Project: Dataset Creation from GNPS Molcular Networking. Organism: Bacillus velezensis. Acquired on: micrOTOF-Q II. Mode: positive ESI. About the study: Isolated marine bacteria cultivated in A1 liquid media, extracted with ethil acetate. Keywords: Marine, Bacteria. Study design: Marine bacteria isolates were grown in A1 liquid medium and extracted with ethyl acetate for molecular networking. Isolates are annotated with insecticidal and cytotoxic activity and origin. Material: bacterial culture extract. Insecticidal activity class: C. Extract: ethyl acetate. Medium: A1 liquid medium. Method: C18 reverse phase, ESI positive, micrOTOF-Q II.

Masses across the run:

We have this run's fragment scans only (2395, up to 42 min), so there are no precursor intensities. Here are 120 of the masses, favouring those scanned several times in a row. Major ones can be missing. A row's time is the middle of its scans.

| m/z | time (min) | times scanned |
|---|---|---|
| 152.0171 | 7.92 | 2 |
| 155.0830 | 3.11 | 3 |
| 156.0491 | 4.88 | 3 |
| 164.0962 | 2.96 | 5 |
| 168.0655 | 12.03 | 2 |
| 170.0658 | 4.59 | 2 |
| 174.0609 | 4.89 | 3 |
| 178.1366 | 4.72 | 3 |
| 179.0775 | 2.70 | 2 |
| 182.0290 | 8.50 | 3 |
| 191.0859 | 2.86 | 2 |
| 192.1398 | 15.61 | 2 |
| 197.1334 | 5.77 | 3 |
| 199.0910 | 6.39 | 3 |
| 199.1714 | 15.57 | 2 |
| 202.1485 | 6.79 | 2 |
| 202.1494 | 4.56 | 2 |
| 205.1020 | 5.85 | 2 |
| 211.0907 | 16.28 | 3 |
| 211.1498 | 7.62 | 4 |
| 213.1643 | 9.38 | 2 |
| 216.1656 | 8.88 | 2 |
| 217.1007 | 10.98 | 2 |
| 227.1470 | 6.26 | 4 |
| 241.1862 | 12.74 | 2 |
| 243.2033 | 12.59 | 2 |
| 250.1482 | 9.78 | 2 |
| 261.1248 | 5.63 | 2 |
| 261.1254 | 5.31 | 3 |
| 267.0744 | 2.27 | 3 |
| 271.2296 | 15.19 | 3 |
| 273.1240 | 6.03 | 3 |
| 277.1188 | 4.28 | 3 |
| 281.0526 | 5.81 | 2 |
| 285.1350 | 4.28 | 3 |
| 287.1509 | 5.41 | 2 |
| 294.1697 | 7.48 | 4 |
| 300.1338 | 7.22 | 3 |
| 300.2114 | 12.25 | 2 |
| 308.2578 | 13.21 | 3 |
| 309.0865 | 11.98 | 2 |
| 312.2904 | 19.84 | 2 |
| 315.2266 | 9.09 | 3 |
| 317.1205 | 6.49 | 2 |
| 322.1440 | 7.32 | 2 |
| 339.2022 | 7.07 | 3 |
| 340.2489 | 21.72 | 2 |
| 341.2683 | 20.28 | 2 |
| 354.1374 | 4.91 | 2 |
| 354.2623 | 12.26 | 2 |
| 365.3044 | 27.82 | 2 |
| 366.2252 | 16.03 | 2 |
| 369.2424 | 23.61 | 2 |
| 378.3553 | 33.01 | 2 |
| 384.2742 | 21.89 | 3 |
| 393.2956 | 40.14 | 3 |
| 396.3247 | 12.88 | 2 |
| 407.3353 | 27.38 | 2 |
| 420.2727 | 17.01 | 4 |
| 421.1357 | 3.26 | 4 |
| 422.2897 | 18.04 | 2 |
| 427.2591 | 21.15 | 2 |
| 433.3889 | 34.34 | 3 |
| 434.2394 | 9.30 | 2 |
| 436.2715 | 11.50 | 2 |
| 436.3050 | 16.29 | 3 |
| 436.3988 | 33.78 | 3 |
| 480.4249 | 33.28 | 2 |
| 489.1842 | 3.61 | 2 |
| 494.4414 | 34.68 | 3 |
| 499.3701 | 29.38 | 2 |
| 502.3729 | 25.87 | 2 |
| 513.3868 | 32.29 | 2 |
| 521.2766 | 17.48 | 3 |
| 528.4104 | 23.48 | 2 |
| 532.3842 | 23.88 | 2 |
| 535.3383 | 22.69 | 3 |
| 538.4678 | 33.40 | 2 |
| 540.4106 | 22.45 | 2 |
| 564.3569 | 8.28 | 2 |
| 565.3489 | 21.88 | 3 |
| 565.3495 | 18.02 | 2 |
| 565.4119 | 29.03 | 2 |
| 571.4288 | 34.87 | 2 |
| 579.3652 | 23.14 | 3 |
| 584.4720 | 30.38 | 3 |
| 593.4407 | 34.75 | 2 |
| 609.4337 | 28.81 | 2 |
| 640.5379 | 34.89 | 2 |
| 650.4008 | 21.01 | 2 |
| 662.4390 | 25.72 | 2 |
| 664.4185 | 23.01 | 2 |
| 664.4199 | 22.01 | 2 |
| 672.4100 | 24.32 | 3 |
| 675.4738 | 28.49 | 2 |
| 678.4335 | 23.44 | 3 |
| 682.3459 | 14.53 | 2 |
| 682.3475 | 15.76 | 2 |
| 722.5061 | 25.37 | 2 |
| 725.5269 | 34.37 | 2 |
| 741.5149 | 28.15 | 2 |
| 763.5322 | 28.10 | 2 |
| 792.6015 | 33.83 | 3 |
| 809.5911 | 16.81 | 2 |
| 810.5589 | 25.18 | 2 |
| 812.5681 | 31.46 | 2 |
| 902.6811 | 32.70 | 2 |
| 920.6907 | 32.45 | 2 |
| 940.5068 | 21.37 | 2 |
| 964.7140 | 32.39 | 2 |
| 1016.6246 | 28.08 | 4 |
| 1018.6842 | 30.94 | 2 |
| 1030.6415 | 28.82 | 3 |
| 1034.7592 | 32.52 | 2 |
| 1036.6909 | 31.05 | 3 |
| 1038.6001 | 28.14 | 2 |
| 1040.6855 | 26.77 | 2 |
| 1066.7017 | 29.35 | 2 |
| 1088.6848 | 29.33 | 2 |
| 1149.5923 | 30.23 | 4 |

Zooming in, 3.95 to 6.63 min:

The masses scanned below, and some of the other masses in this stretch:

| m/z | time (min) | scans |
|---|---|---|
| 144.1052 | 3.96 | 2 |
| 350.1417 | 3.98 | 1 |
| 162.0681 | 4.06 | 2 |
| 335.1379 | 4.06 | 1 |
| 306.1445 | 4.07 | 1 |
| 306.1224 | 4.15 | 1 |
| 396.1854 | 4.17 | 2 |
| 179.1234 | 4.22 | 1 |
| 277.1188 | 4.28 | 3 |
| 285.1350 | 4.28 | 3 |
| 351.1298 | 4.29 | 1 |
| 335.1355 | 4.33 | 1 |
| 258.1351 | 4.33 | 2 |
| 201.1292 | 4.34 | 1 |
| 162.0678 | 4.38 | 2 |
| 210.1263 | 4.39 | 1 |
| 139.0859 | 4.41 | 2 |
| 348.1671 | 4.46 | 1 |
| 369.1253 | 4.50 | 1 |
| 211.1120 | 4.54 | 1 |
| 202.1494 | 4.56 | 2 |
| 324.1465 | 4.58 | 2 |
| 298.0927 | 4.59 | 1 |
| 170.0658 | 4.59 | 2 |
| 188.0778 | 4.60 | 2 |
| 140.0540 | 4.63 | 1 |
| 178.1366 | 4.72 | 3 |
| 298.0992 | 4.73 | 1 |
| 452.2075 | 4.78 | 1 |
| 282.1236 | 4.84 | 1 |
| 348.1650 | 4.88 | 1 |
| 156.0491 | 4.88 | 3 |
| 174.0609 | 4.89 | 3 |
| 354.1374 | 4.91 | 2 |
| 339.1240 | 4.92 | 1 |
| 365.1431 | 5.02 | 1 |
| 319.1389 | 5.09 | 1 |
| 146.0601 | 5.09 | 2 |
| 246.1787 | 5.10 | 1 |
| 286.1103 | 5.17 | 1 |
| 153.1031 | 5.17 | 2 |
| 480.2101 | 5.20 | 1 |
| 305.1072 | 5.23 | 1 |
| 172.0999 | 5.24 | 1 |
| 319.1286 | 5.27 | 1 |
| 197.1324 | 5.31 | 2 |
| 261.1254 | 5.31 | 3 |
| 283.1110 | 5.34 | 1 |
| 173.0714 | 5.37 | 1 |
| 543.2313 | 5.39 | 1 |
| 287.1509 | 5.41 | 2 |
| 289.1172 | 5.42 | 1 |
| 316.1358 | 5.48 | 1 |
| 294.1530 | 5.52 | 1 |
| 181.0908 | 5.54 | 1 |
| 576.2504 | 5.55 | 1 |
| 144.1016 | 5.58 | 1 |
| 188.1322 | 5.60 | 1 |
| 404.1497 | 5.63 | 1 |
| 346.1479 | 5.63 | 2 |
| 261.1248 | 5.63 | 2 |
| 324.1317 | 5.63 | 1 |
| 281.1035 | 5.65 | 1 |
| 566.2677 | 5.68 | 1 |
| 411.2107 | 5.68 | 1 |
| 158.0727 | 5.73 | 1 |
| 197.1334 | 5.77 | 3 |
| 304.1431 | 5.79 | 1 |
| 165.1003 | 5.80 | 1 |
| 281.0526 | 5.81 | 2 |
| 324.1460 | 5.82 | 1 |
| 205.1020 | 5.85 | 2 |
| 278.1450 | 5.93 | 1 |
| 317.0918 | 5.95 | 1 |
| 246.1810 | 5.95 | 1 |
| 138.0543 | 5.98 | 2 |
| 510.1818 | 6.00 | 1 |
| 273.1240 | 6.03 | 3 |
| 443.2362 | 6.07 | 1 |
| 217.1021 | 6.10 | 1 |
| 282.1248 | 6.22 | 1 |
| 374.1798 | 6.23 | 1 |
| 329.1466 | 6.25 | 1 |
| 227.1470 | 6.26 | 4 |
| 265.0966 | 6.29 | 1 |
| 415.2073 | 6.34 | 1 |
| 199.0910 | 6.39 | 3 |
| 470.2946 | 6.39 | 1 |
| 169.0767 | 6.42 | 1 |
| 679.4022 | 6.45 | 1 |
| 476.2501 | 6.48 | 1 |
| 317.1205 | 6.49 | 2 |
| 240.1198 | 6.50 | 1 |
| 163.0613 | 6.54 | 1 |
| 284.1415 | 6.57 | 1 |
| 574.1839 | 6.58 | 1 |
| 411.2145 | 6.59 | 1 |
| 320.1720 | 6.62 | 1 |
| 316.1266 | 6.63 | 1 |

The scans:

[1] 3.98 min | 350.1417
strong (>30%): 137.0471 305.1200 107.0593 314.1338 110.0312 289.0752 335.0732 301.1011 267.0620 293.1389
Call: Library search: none. No confident formula. Neutral losses: CH3NO to 305.1200.

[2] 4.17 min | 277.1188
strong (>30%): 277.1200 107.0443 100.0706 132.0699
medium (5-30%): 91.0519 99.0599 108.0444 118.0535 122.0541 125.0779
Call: Composition C14H17N2O4+; not identified further. A better scan would help confirm this.

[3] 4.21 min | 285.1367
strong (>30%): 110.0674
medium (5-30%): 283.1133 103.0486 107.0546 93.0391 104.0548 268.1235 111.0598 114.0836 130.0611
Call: Ion formula probably C15H17N4O2+. A better scan would help confirm this.

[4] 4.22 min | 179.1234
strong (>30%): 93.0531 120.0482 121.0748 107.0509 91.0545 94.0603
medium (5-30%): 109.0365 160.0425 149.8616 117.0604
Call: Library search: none. No confident formula. Neutral losses: C3H9N to 120.0482.

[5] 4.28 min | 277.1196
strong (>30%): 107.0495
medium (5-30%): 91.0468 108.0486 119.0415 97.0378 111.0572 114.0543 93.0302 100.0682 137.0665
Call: Tentatively cyclo(3-Hydroxy-Pro-Tyr), O=C1NC(Cc2ccc(O)cc2)C(=O)N2CC(O)CC12 or a related isomer (C14H16N2O4, [M+H]+). Class: Carboxylic acids and derivatives. A better scan would help confirm this.
Chance of each structure for C14H16N2O4 [M+H]+:
- 39% cyclo(3-Hydroxy-Pro-Tyr), O=C1NC(Cc2ccc(O)cc2)C(=O)N2CC(O)CC12
- 61% not listed
Peaks:
- m/z 114.0543 C5H8NO2+ (C9H9NO2 lost)
- m/z 107.0495 C7H7O+ (C7H10N2O3 lost)
- m/z 97.0378 C4H5N2O+ (C10H12O3 lost)

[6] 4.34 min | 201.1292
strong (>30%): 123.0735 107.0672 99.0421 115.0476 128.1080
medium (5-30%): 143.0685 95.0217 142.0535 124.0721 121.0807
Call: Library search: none. No confident formula. Neutral losses: C3H9N to 142.0535.

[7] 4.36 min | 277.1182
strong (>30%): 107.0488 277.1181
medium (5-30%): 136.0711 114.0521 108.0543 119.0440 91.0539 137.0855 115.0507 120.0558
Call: Ion C14H17N2O4+, likely [M+H]+ of C14H16N2O4; structure open.
Chance of each structure for C14H16N2O4 [M+H]+:
- 20% cyclo(3-Hydroxy-Pro-Tyr), O=C1NC(Cc2ccc(O)cc2)C(=O)N2CC(O)CC12
- 80% not listed
Peaks:
- m/z 277.1181 precursor
- m/z 119.0440 C3H7N2O3+ (C11H10O lost)
- m/z 115.0507 C4H7N2O2+ (C10H10O2 lost)
- m/z 107.0488 C7H7O+ (C7H10N2O3 lost)
- m/z 91.0539 C7H7+ (C7H10N2O4 lost)

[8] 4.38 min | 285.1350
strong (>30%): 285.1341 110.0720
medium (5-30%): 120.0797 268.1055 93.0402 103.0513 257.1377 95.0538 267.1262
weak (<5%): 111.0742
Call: Ion formula probably C15H17N4O2+.
Peaks:
- m/z 285.1341 precursor
- m/z 268.1055 C15H14N3O2+ (NH3 lost)
- m/z 257.1377 C14H17N4O+ (CO lost)
- m/z 120.0797 C8H10N+ (C7H7N3O2 lost)
- m/z 103.0513 C3H7N2O2+ (C12H10N2 lost)

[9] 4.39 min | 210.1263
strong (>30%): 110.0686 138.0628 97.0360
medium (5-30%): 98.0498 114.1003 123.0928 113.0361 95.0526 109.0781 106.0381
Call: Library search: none. No confident formula. Fragments with one fitting formula: 123.0928 C7H11N2+.

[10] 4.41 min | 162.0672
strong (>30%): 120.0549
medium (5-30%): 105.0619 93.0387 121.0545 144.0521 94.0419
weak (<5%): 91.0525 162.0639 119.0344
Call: Ion C8H8N3O+, likely [M+H]+ of C8H7N3O; structure open.
Chance of each structure for C8H7N3O [M+H]+:
- 12% 4-Acetylimidazo[4,5-c]pyridine, CC(=O)c1nccc2nc[nH]c12
- 6% 1-(7H-pyrrolo[2,3-d]pyrimidin-2-yl)ethanone, CC(=O)c1ncc2cc[nH]c2n1
- 82% not listed
Peaks:
- m/z 162.0639 precursor
- m/z 120.0549 C6H6N3+ (C2H2O lost)

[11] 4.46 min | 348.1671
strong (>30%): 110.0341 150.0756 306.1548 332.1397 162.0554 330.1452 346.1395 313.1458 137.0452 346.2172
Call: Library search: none. No confident formula. Neutral losses: C2H2O to 306.1548.

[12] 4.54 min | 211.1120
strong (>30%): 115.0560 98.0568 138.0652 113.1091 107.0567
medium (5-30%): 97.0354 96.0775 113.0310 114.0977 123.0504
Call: Ion formula probably C15H15O+. Another ion of the same compound would help confirm this. Much of the strong signal is not assigned to this ion.

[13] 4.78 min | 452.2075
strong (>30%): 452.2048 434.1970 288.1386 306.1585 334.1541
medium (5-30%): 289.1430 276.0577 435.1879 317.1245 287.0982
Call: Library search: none. No confident formula. Neutral losses: H2O to 434.1970.

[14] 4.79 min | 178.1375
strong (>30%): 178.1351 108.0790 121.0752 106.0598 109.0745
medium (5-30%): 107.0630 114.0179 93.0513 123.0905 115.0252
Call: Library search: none. No confident formula.

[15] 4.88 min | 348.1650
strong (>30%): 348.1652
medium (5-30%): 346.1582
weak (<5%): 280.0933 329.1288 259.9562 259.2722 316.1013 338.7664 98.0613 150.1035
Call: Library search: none. No confident formula. Fragments with one fitting formula: 98.0613 C5H8NO+.

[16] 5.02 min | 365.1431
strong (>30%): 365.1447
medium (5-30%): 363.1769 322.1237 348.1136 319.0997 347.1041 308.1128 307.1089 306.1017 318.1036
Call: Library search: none. No confident formula. Neutral losses: NH3 to 348.1136, C2H6O to 319.0997.

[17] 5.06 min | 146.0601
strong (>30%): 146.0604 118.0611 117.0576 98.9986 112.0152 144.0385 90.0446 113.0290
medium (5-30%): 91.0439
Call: Composition C9H8NO+; not identified further. Much of the strong signal is not assigned to this ion.

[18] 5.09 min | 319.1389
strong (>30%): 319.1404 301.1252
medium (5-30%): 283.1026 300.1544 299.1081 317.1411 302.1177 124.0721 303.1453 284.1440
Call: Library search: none. No confident formula. Neutral losses: H2O to 301.1252.

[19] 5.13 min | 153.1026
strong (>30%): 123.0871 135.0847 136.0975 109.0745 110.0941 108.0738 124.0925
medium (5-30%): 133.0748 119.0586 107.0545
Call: Composition C8H13N2O+; not identified further. A better scan would help confirm this. Much of the strong signal is not assigned to this ion.

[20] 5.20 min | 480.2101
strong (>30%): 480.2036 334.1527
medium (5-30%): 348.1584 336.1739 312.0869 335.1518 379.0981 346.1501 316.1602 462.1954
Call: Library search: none. No confident formula. Neutral losses: H2O to 462.1954, C6H10O4 to 334.1527.

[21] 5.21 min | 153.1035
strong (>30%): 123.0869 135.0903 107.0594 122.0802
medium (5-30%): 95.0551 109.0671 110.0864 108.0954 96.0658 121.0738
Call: Composition C8H13N2O+; not identified further. A better scan would help confirm this. Much of the strong signal is not assigned to this ion.

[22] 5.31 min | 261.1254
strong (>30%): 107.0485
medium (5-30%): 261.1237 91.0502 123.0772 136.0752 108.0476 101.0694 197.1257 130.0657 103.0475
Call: [M+H]+ of C14H16N2O3; probably cyclo(tyrosyl-prolyl), O=C1NC(Cc2ccc(O)cc2)C(=O)N2CCCC12 or a near isomer.
Peaks:
- m/z 261.1237 precursor
- m/z 136.0752 C8H10NO+ (C6H7NO2 lost)
- m/z 130.0657 C9H8N+ (C5H9NO3 lost)
- m/z 123.0772 C3H11N2O3+ (C11H6 lost)
- m/z 107.0485 C7H7O+ (C7H10N2O2 lost)
- m/z 101.0694 C4H9N2O+ (C10H8O2 lost)
- m/z 91.0502 C2H7N2O2+ (C12H10O lost)

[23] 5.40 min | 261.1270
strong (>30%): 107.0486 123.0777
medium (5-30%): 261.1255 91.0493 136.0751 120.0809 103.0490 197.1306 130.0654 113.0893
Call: [M+H]+ of C14H16N2O3; probably cyclo(tyrosyl-prolyl), O=C1NC(Cc2ccc(O)cc2)C(=O)N2CCCC12 or a near isomer.
Peaks:
- m/z 136.0751 C8H10NO+ (C6H7NO2 lost)
- m/z 130.0654 C9H8N+ (C5H9NO3 lost)
- m/z 123.0777 C3H11N2O3+ (C11H6 lost)
- m/z 120.0809 C8H10N+ (C6H7NO3 lost)
- m/z 107.0486 C7H7O+ (C7H10N2O2 lost)
- m/z 103.0490 C3H7N2O2+ (C11H10O lost)
- m/z 91.0493 C2H7N2O2+ (C12H10O lost)

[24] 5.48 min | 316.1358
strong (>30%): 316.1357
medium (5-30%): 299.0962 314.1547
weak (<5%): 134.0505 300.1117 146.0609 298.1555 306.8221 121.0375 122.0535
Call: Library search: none. No confident formula.

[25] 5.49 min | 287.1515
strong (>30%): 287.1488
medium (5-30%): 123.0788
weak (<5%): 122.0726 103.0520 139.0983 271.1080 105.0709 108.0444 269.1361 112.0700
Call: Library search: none. Formula candidates: C15H19N4O2+, score 0.15.

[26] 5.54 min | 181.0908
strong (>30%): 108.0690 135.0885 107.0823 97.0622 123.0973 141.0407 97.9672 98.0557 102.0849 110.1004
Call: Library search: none. No confident formula.

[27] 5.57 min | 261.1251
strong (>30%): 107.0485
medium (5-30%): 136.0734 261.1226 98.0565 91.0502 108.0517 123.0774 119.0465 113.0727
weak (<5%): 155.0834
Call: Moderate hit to cyclo(tyrosyl-prolyl), O=C1C(Cc2ccc(O)cc2)N=C(O)C2CCCN12; C14H16N2O3 as [M+H]+. The formula is firmer than the structure.
Peaks:
- m/z 261.1226 precursor
- m/z 155.0834 C12H11+ (C2H6N2O3 lost)
- m/z 136.0734 C8H10NO+ (C6H7NO2 lost)
- m/z 107.0485 C7H7O+ (C7H10N2O2 lost)
- m/z 91.0502 C2H7N2O2+ (C12H10O lost)

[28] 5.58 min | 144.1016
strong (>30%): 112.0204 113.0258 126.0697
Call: Ion formula probably C7H14NO2+. Much of the strong signal is not assigned to this ion.

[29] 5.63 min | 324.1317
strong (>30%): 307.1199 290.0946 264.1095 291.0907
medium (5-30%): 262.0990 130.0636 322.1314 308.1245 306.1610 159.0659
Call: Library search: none. No confident formula. Neutral losses: C2H4O2 to 264.1095.

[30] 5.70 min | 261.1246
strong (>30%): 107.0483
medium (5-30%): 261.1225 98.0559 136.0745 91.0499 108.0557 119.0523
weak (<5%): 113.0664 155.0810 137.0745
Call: [M+H]+, C14H16N2O3, O=C1C(Cc2ccc(O)cc2)N=C(O)C2CCCN12, cyclo(tyrosyl-prolyl) [level 2].
Peaks:
- m/z 261.1225 precursor
- m/z 155.0810 C7H11N2O2+ (C7H6O lost)
- m/z 136.0745 C8H10NO+ tyrosine immonium
- m/z 107.0483 C7H7O+ hydroxybenzyl
- m/z 91.0499 C2H7N2O2+ (C12H10O lost)

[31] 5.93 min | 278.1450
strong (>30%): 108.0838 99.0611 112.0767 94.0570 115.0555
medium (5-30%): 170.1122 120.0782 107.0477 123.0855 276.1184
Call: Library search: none. No confident formula.

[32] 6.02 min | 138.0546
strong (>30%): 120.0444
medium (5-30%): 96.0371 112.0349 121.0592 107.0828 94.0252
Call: Composition C7H8NO2+; not identified further. A better scan would help confirm this.
Peaks:
- m/z 120.0444 C7H6NO+ (H2O lost)

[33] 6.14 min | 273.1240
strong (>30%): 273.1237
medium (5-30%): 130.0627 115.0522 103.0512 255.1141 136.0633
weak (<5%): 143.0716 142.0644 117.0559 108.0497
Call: Ion formula probably C15H17N2O3+.
Peaks:
- m/z 273.1237 precursor
- m/z 255.1141 C15H15N2O2+ (H2O lost)
- m/z 142.0644 C10H8N+ (C5H9NO3 lost)
- m/z 115.0522 C9H7+ (C6H10N2O3 lost)
- m/z 103.0512 C3H7N2O2+ (C12H10O lost)

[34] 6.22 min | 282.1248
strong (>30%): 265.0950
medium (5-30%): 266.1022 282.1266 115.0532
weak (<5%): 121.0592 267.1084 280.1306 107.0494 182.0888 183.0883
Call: Composition C16H16N3O2+; not identified further.
Peaks:
- m/z 265.0950 C16H13N2O2+ (NH3 lost)
- m/z 115.0532 C9H7+ (C7H9N3O2 lost)

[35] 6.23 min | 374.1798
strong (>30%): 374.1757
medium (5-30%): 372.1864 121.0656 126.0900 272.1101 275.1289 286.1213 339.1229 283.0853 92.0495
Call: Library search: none. No confident formula.

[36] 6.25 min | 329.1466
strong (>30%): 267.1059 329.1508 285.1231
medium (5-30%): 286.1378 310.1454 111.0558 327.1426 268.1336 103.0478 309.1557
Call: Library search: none. No confident formula. Neutral losses: HNCO to 286.1378. Fragments with one fitting formula: 111.0558 C5H7N2O+.

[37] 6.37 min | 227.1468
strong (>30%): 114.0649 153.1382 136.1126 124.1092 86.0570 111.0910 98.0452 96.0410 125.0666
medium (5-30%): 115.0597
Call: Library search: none. No confident formula.

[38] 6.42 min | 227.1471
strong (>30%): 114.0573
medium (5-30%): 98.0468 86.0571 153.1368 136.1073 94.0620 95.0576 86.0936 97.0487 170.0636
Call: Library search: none. No confident formula. Fragments with one fitting formula: 97.0487 C3H5N4+.

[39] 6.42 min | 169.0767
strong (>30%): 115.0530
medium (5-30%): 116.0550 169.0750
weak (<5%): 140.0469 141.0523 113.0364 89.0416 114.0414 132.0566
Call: Ion C11H9N2+, likely [M+H]+ of C11H8N2; structure open. Class: Indoles and derivatives.
Chance of each structure for C11H8N2 [M+H]+:
- 6% Norharman, c1ccc2c(c1)[nH]c1cnccc12
- 5% Carboline, c1ccc2c(c1)[nH]c1ncccc12
- 89% not listed
Peaks:
- m/z 140.0469 C10H6N+ (CH3N lost)
- m/z 115.0530 C9H7+ (C2H2N2 lost)

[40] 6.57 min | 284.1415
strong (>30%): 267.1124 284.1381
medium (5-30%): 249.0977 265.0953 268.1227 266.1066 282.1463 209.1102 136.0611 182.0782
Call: Ion C16H18N3O2+, likely [M+H]+ of C16H17N3O2; structure open. A better scan would help confirm this.
Chance of each structure for C16H17N3O2 [M+H]+:
- 13% NC(=O)C(CCO)Cc1nccc2c1[nH]c1ccccc12 (in silico)
- 87% not listed
Peaks:
- m/z 284.1381 precursor
- m/z 267.1124 C16H15N2O2+ (NH3 lost)

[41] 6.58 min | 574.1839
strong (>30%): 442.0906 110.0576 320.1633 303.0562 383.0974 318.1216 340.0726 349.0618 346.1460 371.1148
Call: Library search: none. No confident formula.

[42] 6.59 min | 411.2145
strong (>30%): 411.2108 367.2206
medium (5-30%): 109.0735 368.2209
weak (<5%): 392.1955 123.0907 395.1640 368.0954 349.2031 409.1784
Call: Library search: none. No confident formula. Neutral losses: CO2 to 367.2206.

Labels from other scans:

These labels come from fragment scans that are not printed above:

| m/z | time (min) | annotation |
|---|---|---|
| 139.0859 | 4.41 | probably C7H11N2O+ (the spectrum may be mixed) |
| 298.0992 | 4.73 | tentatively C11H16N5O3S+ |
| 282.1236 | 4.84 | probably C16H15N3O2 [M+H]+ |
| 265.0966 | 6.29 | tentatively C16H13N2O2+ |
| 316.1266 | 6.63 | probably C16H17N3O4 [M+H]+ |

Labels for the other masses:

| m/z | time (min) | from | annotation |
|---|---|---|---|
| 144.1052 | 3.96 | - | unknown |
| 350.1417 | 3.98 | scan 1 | unknown |
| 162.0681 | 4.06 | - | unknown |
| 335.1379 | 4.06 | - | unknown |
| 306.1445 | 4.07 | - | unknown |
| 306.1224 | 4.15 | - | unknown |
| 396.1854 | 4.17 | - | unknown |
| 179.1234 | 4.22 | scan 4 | unknown |
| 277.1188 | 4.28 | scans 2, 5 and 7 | tentatively cyclo(3-Hydroxy-Pro-Tyr) or an isomer, C14H16N2O4 [M+H]+ |
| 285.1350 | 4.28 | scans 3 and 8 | tentatively C15H17N4O2+ |
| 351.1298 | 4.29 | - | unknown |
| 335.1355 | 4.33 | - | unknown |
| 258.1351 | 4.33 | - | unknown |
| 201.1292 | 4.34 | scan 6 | unknown |
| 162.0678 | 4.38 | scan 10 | probably C8H7N3O [M+H]+ |
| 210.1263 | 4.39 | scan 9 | unknown |
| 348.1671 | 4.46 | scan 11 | unknown |
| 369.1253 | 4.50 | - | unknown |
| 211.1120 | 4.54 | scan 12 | tentatively C15H15O+ (the spectrum may be mixed) |
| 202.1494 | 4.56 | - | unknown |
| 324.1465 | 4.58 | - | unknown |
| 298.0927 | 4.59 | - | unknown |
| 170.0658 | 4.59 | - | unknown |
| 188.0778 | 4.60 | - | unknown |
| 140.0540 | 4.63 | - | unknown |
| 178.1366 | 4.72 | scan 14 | unknown |
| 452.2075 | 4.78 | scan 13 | unknown |
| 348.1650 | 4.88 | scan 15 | unknown |
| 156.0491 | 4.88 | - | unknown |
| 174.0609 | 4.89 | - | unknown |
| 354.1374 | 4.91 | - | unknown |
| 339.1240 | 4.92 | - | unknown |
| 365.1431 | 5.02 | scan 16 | unknown |
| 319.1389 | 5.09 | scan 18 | unknown |
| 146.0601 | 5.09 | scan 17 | probably C9H8NO+ (the spectrum may be mixed) |
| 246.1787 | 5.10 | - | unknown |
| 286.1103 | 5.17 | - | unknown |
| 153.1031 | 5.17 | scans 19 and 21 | probably C8H13N2O+ (the spectrum may be mixed) |
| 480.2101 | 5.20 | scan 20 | unknown |
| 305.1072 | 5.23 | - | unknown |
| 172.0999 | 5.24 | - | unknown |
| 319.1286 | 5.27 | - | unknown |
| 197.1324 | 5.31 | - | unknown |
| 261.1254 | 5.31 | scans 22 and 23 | likely cyclo(tyrosyl-prolyl) or an isomer, C14H16N2O3 [M+H]+ |
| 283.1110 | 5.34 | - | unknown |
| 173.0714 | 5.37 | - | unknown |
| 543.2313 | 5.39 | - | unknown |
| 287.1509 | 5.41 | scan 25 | unknown |
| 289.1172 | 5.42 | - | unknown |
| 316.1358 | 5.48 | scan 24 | unknown |
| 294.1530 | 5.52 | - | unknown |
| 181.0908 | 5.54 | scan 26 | unknown |
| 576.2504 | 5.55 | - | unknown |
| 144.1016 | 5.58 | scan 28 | tentatively C7H14NO2+ (the spectrum may be mixed) |
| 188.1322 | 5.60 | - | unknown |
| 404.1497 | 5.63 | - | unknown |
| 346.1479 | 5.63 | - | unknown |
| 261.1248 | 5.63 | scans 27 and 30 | putatively cyclo(tyrosyl-prolyl), C14H16N2O3 [M+H]+ |
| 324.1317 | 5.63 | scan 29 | unknown |
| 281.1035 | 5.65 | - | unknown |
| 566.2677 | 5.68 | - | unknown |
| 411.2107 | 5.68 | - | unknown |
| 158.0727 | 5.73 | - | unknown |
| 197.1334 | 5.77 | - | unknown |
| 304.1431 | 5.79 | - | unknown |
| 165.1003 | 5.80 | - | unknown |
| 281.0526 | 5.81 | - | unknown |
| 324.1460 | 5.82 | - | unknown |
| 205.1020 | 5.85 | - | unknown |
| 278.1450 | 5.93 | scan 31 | unknown |
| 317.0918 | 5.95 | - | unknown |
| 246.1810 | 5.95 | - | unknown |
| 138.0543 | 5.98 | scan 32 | probably C7H8NO2+ |
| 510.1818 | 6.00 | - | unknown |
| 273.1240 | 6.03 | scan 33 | tentatively C15H17N2O3+ |
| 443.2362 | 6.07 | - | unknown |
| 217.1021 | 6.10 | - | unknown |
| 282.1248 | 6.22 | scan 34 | C16H16N3O2+ |
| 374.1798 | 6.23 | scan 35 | unknown |
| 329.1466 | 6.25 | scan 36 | unknown |
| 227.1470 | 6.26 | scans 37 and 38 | unknown |
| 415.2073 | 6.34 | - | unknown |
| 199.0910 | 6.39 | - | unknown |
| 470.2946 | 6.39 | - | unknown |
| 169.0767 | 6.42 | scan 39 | probably C11H8N2 [M+H]+ |
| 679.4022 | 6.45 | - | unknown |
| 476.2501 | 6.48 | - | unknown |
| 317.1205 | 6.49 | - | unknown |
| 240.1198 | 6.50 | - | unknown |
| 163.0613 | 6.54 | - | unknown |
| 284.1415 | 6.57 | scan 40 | probably C16H17N3O2 [M+H]+ |
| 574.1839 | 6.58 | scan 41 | unknown |
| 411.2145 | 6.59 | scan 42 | unknown |
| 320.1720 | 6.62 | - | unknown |